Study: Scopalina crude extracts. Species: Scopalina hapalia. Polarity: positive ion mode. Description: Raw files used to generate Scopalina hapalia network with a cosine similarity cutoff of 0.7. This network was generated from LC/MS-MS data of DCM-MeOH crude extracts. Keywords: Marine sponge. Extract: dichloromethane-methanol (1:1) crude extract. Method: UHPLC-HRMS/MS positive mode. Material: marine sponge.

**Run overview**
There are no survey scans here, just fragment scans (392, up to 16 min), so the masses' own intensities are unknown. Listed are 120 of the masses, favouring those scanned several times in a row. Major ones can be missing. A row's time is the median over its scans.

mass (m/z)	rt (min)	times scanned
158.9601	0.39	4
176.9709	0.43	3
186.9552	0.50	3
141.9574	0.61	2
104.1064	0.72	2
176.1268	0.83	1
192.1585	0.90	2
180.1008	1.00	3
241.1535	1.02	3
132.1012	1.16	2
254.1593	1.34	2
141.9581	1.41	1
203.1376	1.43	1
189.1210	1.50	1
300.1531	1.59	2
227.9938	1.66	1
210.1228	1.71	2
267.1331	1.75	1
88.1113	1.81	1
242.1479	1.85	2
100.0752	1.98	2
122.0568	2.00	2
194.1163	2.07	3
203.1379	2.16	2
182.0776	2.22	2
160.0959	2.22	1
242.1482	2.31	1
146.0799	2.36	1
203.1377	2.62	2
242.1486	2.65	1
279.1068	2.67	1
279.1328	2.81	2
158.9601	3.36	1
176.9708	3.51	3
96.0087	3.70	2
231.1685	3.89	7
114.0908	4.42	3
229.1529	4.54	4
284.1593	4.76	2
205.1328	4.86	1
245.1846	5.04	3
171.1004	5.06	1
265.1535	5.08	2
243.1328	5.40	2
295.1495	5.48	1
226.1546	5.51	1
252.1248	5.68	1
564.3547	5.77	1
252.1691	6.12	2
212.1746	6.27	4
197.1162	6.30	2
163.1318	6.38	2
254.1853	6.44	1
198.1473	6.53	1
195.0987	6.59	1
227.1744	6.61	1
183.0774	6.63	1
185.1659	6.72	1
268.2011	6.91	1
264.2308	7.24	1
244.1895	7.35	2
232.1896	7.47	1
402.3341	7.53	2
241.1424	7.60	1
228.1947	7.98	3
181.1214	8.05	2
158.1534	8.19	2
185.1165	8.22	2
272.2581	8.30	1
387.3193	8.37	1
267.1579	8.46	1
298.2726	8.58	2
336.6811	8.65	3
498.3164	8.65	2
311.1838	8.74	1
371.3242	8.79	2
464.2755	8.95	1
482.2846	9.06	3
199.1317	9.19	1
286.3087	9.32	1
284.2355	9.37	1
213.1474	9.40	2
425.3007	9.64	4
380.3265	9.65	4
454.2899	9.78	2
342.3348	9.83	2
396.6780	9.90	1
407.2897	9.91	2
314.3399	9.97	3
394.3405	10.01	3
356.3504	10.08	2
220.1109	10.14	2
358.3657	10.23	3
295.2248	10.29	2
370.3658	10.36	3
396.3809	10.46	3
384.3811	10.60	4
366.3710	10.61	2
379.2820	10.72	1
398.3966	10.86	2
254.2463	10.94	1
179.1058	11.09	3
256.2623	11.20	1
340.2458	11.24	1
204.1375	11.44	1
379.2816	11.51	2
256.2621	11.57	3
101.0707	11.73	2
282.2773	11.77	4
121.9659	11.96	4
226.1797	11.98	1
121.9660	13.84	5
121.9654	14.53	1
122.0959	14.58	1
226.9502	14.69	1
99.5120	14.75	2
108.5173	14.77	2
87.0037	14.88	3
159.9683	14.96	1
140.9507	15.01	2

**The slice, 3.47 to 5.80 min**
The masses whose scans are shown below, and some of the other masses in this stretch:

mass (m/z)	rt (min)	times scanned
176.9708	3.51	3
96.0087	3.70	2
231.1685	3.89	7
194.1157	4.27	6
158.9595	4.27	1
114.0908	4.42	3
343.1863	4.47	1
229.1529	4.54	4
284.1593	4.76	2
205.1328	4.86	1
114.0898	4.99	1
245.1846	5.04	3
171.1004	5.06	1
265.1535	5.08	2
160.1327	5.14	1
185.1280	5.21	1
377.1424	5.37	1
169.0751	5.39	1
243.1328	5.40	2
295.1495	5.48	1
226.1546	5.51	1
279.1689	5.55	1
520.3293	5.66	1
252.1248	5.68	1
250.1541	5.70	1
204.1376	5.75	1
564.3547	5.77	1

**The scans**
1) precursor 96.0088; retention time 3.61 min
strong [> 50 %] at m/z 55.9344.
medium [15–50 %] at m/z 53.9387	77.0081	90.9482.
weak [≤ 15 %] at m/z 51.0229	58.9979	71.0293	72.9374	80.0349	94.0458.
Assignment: Likely inorganic or metal-containing ion.

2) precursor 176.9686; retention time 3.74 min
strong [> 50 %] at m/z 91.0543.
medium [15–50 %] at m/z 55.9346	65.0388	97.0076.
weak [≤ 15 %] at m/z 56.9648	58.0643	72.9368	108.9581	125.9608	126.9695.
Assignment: Not annotated.

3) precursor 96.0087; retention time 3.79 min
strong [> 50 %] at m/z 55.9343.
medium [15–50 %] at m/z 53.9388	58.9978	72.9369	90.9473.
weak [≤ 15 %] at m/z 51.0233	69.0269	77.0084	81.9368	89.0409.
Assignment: Likely inorganic or metal-containing ion.

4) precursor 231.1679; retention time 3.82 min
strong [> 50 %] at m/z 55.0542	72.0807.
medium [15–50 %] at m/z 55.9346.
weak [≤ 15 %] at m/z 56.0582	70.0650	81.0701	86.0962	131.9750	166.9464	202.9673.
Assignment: Likely formula C11H22N2O3 ([M+H]+, ion C11H23N2O3+). A better scan would help confirm this.
Ranked candidates for C11H22N2O3 [M+H]+: Valylleucine, CC(C)CC(NC(=O)C(N)C(C)C)C(=O)O 7% | ValylIsoleucine, CCC(C)C(NC(=O)C(N)C(C)C)C(=O)O 4% | none of these 89%
Peaks: 55.0542 C4H7+ (C7H16N2O3 lost) | 70.0650 C4H8N+ (C7H15NO3 lost) | 72.0807 C4H10N+ (C7H13NO3 lost) | 81.0701 C6H9+ (C5H14N2O3 lost) | 86.0962 C5H12N+ (C6H11NO3 lost)

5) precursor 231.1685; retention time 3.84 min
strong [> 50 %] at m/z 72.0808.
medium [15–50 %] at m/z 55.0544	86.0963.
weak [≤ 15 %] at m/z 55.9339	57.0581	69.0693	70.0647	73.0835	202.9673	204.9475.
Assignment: Tentatively Valylleucine, CC(C)CC(NC(=O)C(N)C(C)C)C(=O)O or a related isomer (C11H22N2O3, [M+H]+). Likely class: Carboxylic acids and derivatives.
Peaks: 55.0544 C4H7+ (C7H16N2O3 lost) | 69.0693 C5H9+ (C6H14N2O3 lost) | 70.0647 C4H8N+ (C7H15NO3 lost) | 72.0808 C4H10N+ (C7H13NO3 lost) | 86.0963 C5H12N+ (C6H11NO3 lost)

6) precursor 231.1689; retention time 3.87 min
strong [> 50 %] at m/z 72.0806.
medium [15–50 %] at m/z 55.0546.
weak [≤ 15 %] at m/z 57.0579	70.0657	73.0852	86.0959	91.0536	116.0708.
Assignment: Tentatively Valylleucine, CC(C)CC(NC(=O)C(N)C(C)C)C(=O)O or a related isomer (C11H22N2O3, [M+H]+). Likely class: Carboxylic acids and derivatives.
Peaks: 55.0546 C4H7+ (C7H16N2O3 lost) | 70.0657 C4H8N+ (C7H15NO3 lost) | 72.0806 C4H10N+ (C7H13NO3 lost) | 86.0959 C5H12N+ (C6H11NO3 lost) | 91.0536 C7H7+ | 116.0708 C5H10NO2+ (C6H13NO lost)

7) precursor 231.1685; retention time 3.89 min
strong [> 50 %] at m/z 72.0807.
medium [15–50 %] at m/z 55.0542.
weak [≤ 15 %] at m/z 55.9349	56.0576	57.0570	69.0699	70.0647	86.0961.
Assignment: Tentatively Valylleucine, CC(C)CC(NC(=O)C(N)C(C)C)C(=O)O or a related isomer (C11H22N2O3, [M+H]+). Likely class: Carboxylic acids and derivatives.
Peaks: 55.0542 C4H7+ (C7H16N2O3 lost) | 69.0699 C5H9+ (C6H14N2O3 lost) | 70.0647 C4H8N+ (C7H15NO3 lost) | 72.0807 C4H10N+ (C7H13NO3 lost) | 86.0961 C5H12N+ (C6H11NO3 lost)

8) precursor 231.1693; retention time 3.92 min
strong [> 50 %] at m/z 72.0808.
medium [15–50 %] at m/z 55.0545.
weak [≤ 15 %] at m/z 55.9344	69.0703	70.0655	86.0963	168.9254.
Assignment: Tentatively Valylleucine, CC(C)CC(NC(=O)C(N)C(C)C)C(=O)O or a related isomer (C11H22N2O3, [M+H]+). Likely class: Carboxylic acids and derivatives.
Peaks: 55.0545 C4H7+ (C7H16N2O3 lost) | 69.0703 C5H9+ (C6H14N2O3 lost) | 70.0655 C4H8N+ (C7H15NO3 lost) | 72.0808 C4H10N+ (C7H13NO3 lost) | 86.0963 C5H12N+ (C6H11NO3 lost)

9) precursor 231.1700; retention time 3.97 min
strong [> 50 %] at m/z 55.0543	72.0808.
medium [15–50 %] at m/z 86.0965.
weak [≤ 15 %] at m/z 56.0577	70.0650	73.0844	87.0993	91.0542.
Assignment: Tentatively Valylleucine, CC(C)CC(NC(=O)C(N)C(C)C)C(=O)O or a related isomer (C11H22N2O3, [M+H]+). Likely class: Carboxylic acids and derivatives.
Peaks: 55.0543 C4H7+ (C7H16N2O3 lost) | 70.0650 C4H8N+ (C7H15NO3 lost) | 72.0808 C4H10N+ (C7H13NO3 lost) | 86.0965 C5H12N+ (C6H11NO3 lost) | 91.0542 C7H7+

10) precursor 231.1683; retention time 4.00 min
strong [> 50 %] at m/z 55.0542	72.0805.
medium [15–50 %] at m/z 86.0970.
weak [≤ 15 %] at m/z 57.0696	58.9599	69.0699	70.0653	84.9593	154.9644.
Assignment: Tentatively Valylleucine, CC(C)CC(NC(=O)C(N)C(C)C)C(=O)O or a related isomer (C11H22N2O3, [M+H]+). Likely class: Carboxylic acids and derivatives.
Peaks: 55.0542 C4H7+ (C7H16N2O3 lost) | 57.0696 C4H9+ (C7H14N2O3 lost) | 69.0699 C5H9+ (C6H14N2O3 lost) | 70.0653 C4H8N+ (C7H15NO3 lost) | 72.0805 C4H10N+ (C7H13NO3 lost) | 86.0970 C5H12N+ (C6H11NO3 lost)

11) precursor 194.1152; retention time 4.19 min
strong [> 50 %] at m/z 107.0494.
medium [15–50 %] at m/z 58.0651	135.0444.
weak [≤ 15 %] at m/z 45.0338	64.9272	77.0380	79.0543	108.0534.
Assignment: The ion is C11H16NO2+.
Ranked candidates for C11H16NO2 [M]+: (4-carboxyphenyl)methyl-trimethylazanium, C[N+](C)(C)Cc1ccc(C(=O)O)cc1 24% | C[N+](C)(C)CC(=O)c1ccc(O)cc1 (in silico) 5% | none of these 71%
Peaks: 45.0338 C2H5O+ (C9H11NO lost) | 58.0651 C3H8N+ (C8H8O2 lost) | 77.0380 C6H5+ (C5H11NO2 lost) | 79.0543 C6H7+ (C5H9NO2 lost) | 107.0494 C7H7O+ (C4H9NO lost) | 135.0444 C8H7O2+ (C3H9N lost)

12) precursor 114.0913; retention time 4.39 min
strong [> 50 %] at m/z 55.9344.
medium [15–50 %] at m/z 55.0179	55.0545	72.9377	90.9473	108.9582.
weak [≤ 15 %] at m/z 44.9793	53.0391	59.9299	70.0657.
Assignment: The ion is C6H12NO+. Much of the strong signal is not assigned to this ion.

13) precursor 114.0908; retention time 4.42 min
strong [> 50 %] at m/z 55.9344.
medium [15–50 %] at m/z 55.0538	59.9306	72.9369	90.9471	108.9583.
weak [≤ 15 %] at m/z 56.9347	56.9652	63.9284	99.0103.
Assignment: The ion is C6H12NO+. Much of the strong signal is not assigned to this ion.

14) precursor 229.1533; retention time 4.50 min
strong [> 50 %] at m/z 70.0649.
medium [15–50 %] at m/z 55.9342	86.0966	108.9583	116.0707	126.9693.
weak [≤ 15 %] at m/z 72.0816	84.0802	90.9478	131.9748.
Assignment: Likely formula C11H20N2O3 ([M+H]+, ion C11H21N2O3+). Likely class: Carboxylic acids and derivatives.
Peaks: 70.0649 C4H8N+ (C7H13NO3 lost) | 72.0816 C4H10N+ (C7H11NO3 lost) | 84.0802 C5H10N+ (C6H11NO3 lost) | 86.0966 C5H12N+ (C6H9NO3 lost) | 116.0707 C5H10NO2+ (C6H11NO lost)

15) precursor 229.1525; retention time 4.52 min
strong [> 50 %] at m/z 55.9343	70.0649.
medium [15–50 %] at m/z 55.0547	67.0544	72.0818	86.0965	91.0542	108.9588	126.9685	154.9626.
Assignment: Likely formula C11H20N2O3 ([M+H]+, ion C11H21N2O3+). A better scan would help confirm this.
Peaks: 55.0547 C4H7+ (C7H14N2O3 lost) | 67.0544 C5H7+ (C6H14N2O3 lost) | 70.0649 C4H8N+ (C7H13NO3 lost) | 72.0818 C4H10N+ (C7H11NO3 lost) | 86.0965 C5H12N+ (C6H9NO3 lost) | 91.0542 C7H7+

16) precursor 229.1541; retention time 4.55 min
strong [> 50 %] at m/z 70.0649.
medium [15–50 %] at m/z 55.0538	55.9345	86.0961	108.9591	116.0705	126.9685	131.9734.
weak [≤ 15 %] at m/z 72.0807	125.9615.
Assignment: Tentative composition C11H21N2O3+. Likely class: Carboxylic acids and derivatives.
Peaks: 55.0538 C4H7+ (C7H14N2O3 lost) | 70.0649 C4H8N+ (C7H13NO3 lost) | 72.0807 C4H10N+ (C7H11NO3 lost) | 86.0961 C5H12N+ (C6H9NO3 lost) | 116.0705 C5H10NO2+ (C6H11NO lost)

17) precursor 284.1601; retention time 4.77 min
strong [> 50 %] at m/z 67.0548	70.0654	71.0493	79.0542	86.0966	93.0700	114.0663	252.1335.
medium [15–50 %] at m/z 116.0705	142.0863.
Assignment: Low-mass fragments fit 142.0863 C7H12NO2+, 116.0705 C5H10NO2+, 114.0663 C4H8N3O+, 93.0700 C7H9+, 86.0966 C5H12N+, 79.0542 C6H7+, 71.0493 C4H7O+, 70.0654 C4H8N+, 67.0548 C5H7+. Often a marker: 86.0966 (leucine or isoleucine immonium), 70.0654 (proline immonium); isomers are possible.

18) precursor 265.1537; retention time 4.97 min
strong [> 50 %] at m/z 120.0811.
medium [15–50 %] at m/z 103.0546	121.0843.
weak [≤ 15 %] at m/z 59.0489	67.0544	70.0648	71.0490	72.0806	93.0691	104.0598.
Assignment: Tentatively Phenylalanylvaline, CC(C)C(NC(=O)C(N)Cc1ccccc1)C(=O)O or a related isomer (C14H20N2O3, [M+H]+). Likely class: Carboxylic acids and derivatives.
Peaks: 59.0489 C3H7O+ | 67.0544 C5H7+ (C9H14N2O3 lost) | 70.0648 C4H8N+ (C10H13NO3 lost) | 71.0490 C4H7O+ (C10H14N2O2 lost) | 72.0806 C4H10N+ (C10H11NO3 lost) | 93.0691 C7H9+ (C7H12N2O3 lost) | 103.0546 C8H7+ (C6H14N2O3 lost) | 120.0811 C8H10N+ (C6H11NO3 lost)

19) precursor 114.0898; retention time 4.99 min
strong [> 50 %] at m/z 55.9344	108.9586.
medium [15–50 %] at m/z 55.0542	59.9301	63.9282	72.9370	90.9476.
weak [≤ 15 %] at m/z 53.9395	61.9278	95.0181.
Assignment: Low-mass fragments fit 55.0542 C4H7+.

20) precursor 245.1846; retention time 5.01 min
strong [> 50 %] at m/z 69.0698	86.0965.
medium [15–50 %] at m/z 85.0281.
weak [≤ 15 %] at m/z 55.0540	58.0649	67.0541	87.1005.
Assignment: Likely formula C12H24N2O3 ([M+H]+, ion C12H25N2O3+).
Ranked candidates for C12H24N2O3 [M+H]+: Leucylleucine, CC(C)CC(N)C(=O)NC(CC(C)C)C(=O)O 22% | H-Ile-Leu-OH, CCC(C)C(N)C(=O)NC(CC(C)C)C(=O)O 9% | H-Leu-Ile-OH, CCC(C)C(NC(=O)C(N)CC(C)C)C(=O)O 6% | Isoleucylisoleucine, CCC(C)C(N)C(=O)NC(C(=O)O)C(C)CC 6% | none of these 57%
Peaks: 55.0540 C4H7+ (C8H18N2O3 lost) | 58.0649 C3H8N+ (C9H17NO3 lost) | 67.0541 C5H7+ (C7H18N2O3 lost) | 69.0698 C5H9+ (C7H16N2O3 lost) | 85.0281 C4H5O2+ (C8H20N2O lost) | 86.0965 C5H12N+ (C7H13NO3 lost)

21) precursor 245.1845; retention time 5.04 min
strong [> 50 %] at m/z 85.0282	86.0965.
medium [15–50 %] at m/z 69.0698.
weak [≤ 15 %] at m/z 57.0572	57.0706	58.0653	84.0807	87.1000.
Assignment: Likely formula C12H24N2O3 ([M+H]+, ion C12H25N2O3+).
Ranked candidates for C12H24N2O3 [M+H]+: Leucylleucine, CC(C)CC(N)C(=O)NC(CC(C)C)C(=O)O 22% | H-Ile-Leu-OH, CCC(C)C(N)C(=O)NC(CC(C)C)C(=O)O 9% | H-Leu-Ile-OH, CCC(C)C(NC(=O)C(N)CC(C)C)C(=O)O 6% | Isoleucylisoleucine, CCC(C)C(N)C(=O)NC(C(=O)O)C(C)CC 6% | none of these 57%
Peaks: 57.0706 C4H9+ (C8H16N2O3 lost) | 58.0653 C3H8N+ (C9H17NO3 lost) | 69.0698 C5H9+ (C7H16N2O3 lost) | 84.0807 C5H10N+ (C7H15NO3 lost) | 85.0282 C4H5O2+ (C8H20N2O lost) | 86.0965 C5H12N+ (C7H13NO3 lost)

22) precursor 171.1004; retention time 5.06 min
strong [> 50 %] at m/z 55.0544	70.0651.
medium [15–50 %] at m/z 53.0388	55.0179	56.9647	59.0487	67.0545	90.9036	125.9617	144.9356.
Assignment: Low-mass fragments fit 67.0545 C5H7+, 59.0487 C3H7O+, 55.0544 C4H7+, 55.0179 C3H3O+, 53.0388 C4H5+.

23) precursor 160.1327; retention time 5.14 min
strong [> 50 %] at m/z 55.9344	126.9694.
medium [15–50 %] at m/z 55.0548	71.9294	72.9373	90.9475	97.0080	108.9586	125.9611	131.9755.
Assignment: Low-mass fragments fit 55.0548 C4H7+.

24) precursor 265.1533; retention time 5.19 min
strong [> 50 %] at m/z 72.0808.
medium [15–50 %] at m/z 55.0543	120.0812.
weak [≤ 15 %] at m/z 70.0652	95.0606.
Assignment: C14H20N2O3, seen as [M+H]+. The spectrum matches Valylphenylalanine, CC(C)C(N)C(O)=NC(Cc1ccccc1)C(=O)O (MSI level 2). Isomers are not excluded. Class: Carboxylic acids and derivatives.
Peaks: 55.0543 C4H7+ | 72.0808 C4H10N+ (piece *C(N)C(C)C) | 120.0812 C8H10N+ phenylalanine immonium

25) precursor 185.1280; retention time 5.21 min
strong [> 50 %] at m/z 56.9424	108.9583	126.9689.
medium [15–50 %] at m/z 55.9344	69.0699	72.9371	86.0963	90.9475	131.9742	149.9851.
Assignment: Low-mass fragments fit 86.0963 C5H12N+, 69.0699 C5H9+. Often a marker: 86.0963 (leucine or isoleucine immonium); isomers are possible.

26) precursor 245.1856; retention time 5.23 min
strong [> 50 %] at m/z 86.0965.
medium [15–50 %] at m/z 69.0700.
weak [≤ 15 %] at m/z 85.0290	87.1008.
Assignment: Likely formula C12H24N2O3 ([M+H]+, ion C12H25N2O3+).
Ranked candidates for C12H24N2O3 [M+H]+: Leucylleucine, CC(C)CC(N)C(=O)NC(CC(C)C)C(=O)O 22% | H-Ile-Leu-OH, CCC(C)C(N)C(=O)NC(CC(C)C)C(=O)O 9% | H-Leu-Ile-OH, CCC(C)C(NC(=O)C(N)CC(C)C)C(=O)O 6% | Isoleucylisoleucine, CCC(C)C(N)C(=O)NC(C(=O)O)C(C)CC 6% | none of these 57%
Peaks: 69.0700 C5H9+ (C7H16N2O3 lost) | 85.0290 C4H5O2+ (C8H20N2O lost) | 86.0965 C5H12N+ (C7H13NO3 lost)

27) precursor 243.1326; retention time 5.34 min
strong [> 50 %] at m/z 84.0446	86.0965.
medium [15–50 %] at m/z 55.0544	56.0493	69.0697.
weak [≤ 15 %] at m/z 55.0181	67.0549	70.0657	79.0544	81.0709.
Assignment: Likely formula C11H18N2O4 ([M+H]+, ion C11H19N2O4+). Likely class: Carboxylic acids and derivatives.
Ranked candidates: Pyroglutamylleucine, CC(C)CC(NC(=O)C1CCC(=O)N1)C(=O)O as [M+H]+ 7% | gamma-Glu-Ile, CCC(C)C(NC(=O)CCC(N)C(=O)O)C(=O)O as [M+H-H2O]+ 3% | PyroglutamylIsoleucine, CCC(C)C(NC(=O)C1CCC(=O)N1)C(=O)O as [M+H]+ 3% | none of these 87%
Peaks: 55.0181 C3H3O+ (C8H16N2O3 lost) | 55.0544 C4H7+ (C7H12N2O4 lost) | 56.0493 C3H6N+ (C8H13NO4 lost) | 67.0549 C5H7+ (C6H12N2O4 lost) | 69.0697 C5H9+ (C6H10N2O4 lost) | 70.0657 C4H8N+ (C7H11NO4 lost) | 79.0544 C6H7+ (C5H12N2O4 lost) | 81.0709 C6H9+ (C5H10N2O4 lost) | 84.0446 C4H6NO+ (C7H13NO3 lost) | 86.0965 C5H12N+ (C6H7NO4 lost)

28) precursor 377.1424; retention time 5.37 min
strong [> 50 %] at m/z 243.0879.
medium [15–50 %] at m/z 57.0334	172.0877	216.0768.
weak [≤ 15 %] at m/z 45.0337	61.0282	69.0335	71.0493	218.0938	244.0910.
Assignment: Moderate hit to Riboflavin, Cc1cc2nc3c(=O)[nH]c(=O)nc-3n(CC(O)C(O)C(O)CO)c2cc1C; C17H20N4O6 as [M+H]+. The formula is firmer than the structure. Compound class: Organoheterocyclic compounds / Pteridines and derivatives.
Peaks: 57.0334 C3H5O+ | 61.0282 C2H5O2+ | 69.0335 C4H5O+ | 71.0493 C4H7O+ | 172.0877 C10H10N3+ | 216.0768 C11H10N3O2+ (C6H11NO4 lost) | 243.0879 C12H11N4O2+ (C5H10O4 lost)

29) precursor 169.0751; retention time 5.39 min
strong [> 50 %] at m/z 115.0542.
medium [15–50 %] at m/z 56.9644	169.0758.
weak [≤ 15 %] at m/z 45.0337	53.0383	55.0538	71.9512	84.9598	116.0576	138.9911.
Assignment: Likely formula C11H8N2 ([M+H]+, ion C11H9N2+).
Peaks: 53.0383 C4H5+ (C7H4N2 lost) | 115.0542 C9H7+ (C2H2N2 lost) | 169.0758 C11H9N2+ (precursor)

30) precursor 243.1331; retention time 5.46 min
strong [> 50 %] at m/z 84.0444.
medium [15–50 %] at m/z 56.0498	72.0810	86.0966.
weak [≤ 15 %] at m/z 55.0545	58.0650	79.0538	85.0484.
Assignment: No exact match. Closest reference: Pro-ile, CCC(C)C(NC(=O)C1CCCN1)C(=O)O ([M+H]+ 229.1547), shifted by +13.9793 (+O -H2). So [M+H]+ of C11H18N2O4. Reads as CH2 oxidized to a carbonyl. Treat the relationship as a lead only.
Peaks: 55.0545 C4H7+ (C7H12N2O4 lost) | 72.0810 C4H10N+ (C7H9NO4 lost) | 84.0444 C4H6NO+ (C7H13NO3 lost) | 86.0966 C5H12N+ (C6H7NO4 lost)

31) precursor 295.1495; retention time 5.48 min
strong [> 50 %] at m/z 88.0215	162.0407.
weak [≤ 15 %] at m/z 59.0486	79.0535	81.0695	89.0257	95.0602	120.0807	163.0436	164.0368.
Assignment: Low-mass fragments fit 95.0602 C5H7N2+, 81.0695 C6H9+, 59.0486 C3H7O+.

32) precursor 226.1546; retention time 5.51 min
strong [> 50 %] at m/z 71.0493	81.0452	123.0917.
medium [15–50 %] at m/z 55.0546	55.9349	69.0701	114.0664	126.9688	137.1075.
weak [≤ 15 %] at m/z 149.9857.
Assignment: Low-mass fragments fit 137.1075 C8H13N2+, 123.0917 C7H11N2+, 114.0664 C4H8N3O+, 81.0452 C4H5N2+, 71.0493 C4H7O+, 69.0701 C5H9+, 55.0546 C4H7+.

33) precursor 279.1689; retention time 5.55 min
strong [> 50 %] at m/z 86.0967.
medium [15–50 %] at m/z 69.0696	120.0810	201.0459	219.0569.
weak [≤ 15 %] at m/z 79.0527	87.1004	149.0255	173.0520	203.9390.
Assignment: Likely formula C15H22N2O3 ([M+H]+, ion C15H23N2O3+). Likely class: Carboxylic acids and derivatives.
Peaks: 69.0696 C5H9+ | 86.0967 C5H12N+ (C10H11NO3 lost) | 120.0810 C8H10N+ (C7H13NO3 lost)

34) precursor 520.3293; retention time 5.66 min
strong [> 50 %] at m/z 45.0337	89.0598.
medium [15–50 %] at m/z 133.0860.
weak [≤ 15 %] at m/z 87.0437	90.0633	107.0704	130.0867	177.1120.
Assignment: [M+NH4]+ of C22H46O12, probably undecaethylene glycol, OCCOCCOCCOCCOCCOCCOCCOCCOCCOCCOCCO. Likely class: Organooxygen compounds.
Ranked candidates for C22H46O12 [M+NH4]+: undecaethylene glycol, OCCOCCOCCOCCOCCOCCOCCOCCOCCOCCOCCO 90% | none of these 10%
Peaks: 45.0337 C2H5O+ | 87.0437 C4H7O2+ | 89.0598 C4H9O2+ (piece *CCOCCO) | 107.0704 C4H11O3+ (piece *OCCOCCO) | 133.0860 C6H13O3+ (piece *CCOCCOCCO) | 177.1120 C8H17O4+ (piece *CCOCCOCCOCCO)

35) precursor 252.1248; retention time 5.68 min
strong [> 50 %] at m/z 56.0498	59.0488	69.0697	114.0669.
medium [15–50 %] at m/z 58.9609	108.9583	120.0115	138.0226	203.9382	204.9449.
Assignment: Low-mass fragments fit 69.0697 C5H9+, 59.0488 C3H7O+, 56.0498 C3H6N+. Ranked ion formulas (unconfirmed): C10H22NO4S+ 0.30.

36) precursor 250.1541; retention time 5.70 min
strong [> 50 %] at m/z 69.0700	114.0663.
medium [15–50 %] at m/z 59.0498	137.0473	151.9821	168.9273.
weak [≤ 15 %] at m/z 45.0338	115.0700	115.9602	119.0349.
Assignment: Low-mass fragments fit 114.0663 C4H8N3O+, 69.0700 C5H9+, 59.0498 C3H7O+, 45.0338 C2H5O+.

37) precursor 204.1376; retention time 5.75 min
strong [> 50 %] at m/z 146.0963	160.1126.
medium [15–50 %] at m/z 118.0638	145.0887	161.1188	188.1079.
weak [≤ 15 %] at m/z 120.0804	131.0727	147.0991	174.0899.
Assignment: Likely formula C13H17NO ([M+H]+, ion C13H18NO+).
Peaks: 120.0804 C8H10N+ (C5H8O lost) | 145.0887 C10H11N+• | 146.0963 C10H12N+ (C3H6O lost) | 160.1126 C11H14N+ (C2H4O lost) | 188.1079 C12H14NO+ (CH4 lost)

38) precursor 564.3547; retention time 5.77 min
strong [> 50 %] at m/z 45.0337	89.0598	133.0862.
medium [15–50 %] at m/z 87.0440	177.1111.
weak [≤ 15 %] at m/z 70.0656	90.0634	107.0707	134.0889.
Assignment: C24H50O13, seen as [M+NH4]+; assigned to dodecaethylene glycol, OCCOCCOCCOCCOCCOCCOCCOCCOCCOCCOCCOCCO. Likely class: Organooxygen compounds.
Ranked candidates for C24H50O13 [M+NH4]+: dodecaethylene glycol, OCCOCCOCCOCCOCCOCCOCCOCCOCCOCCOCCOCCO 90% | none of these 10%
Peaks: 45.0337 C2H5O+ | 87.0440 C4H7O2+ | 89.0598 C4H9O2+ (piece *CCOCCO) | 107.0707 C4H11O3+ (piece *OCCOCCO) | 133.0862 C6H13O3+ (piece *CCOCCOCCO)

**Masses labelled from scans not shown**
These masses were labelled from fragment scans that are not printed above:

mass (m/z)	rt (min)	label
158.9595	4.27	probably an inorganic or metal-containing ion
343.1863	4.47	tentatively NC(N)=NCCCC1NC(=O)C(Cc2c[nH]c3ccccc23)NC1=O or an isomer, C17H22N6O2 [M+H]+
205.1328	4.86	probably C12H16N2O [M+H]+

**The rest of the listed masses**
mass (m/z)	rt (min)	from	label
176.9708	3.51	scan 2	no label
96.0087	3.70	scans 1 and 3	probably an inorganic or metal-containing ion
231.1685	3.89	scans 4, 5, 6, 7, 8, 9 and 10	tentatively Valylleucine or an isomer, C11H22N2O3 [M+H]+
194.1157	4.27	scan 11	C11H16NO2+
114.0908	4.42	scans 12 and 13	probably C6H12NO+ (the spectrum may be mixed)
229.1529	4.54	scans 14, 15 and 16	probably C11H20N2O3 [M+H]+
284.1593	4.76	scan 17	no label
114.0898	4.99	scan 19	no label
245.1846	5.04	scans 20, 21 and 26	probably C12H24N2O3 [M+H]+
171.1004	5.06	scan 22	no label
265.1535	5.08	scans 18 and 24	putatively Valylphenylalanine, C14H20N2O3 [M+H]+
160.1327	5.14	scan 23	no label
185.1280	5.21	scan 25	no label
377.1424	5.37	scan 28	tentatively Riboflavin or an isomer, C17H20N4O6 [M+H]+
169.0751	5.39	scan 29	probably C11H8N2 [M+H]+
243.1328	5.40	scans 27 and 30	probably C11H18N2O4 [M+H]+
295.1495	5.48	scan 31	no label
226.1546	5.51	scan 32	no label
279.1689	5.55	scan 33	probably C15H22N2O3 [M+H]+
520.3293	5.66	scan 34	likely undecaethylene glycol, C22H46O12 [M+NH4]+, usually a lab contaminant
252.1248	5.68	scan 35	no label
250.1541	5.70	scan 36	no label
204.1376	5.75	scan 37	probably C13H17NO [M+H]+
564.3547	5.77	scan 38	dodecaethylene glycol, C24H50O13 [M+NH4]+, usually a lab contaminant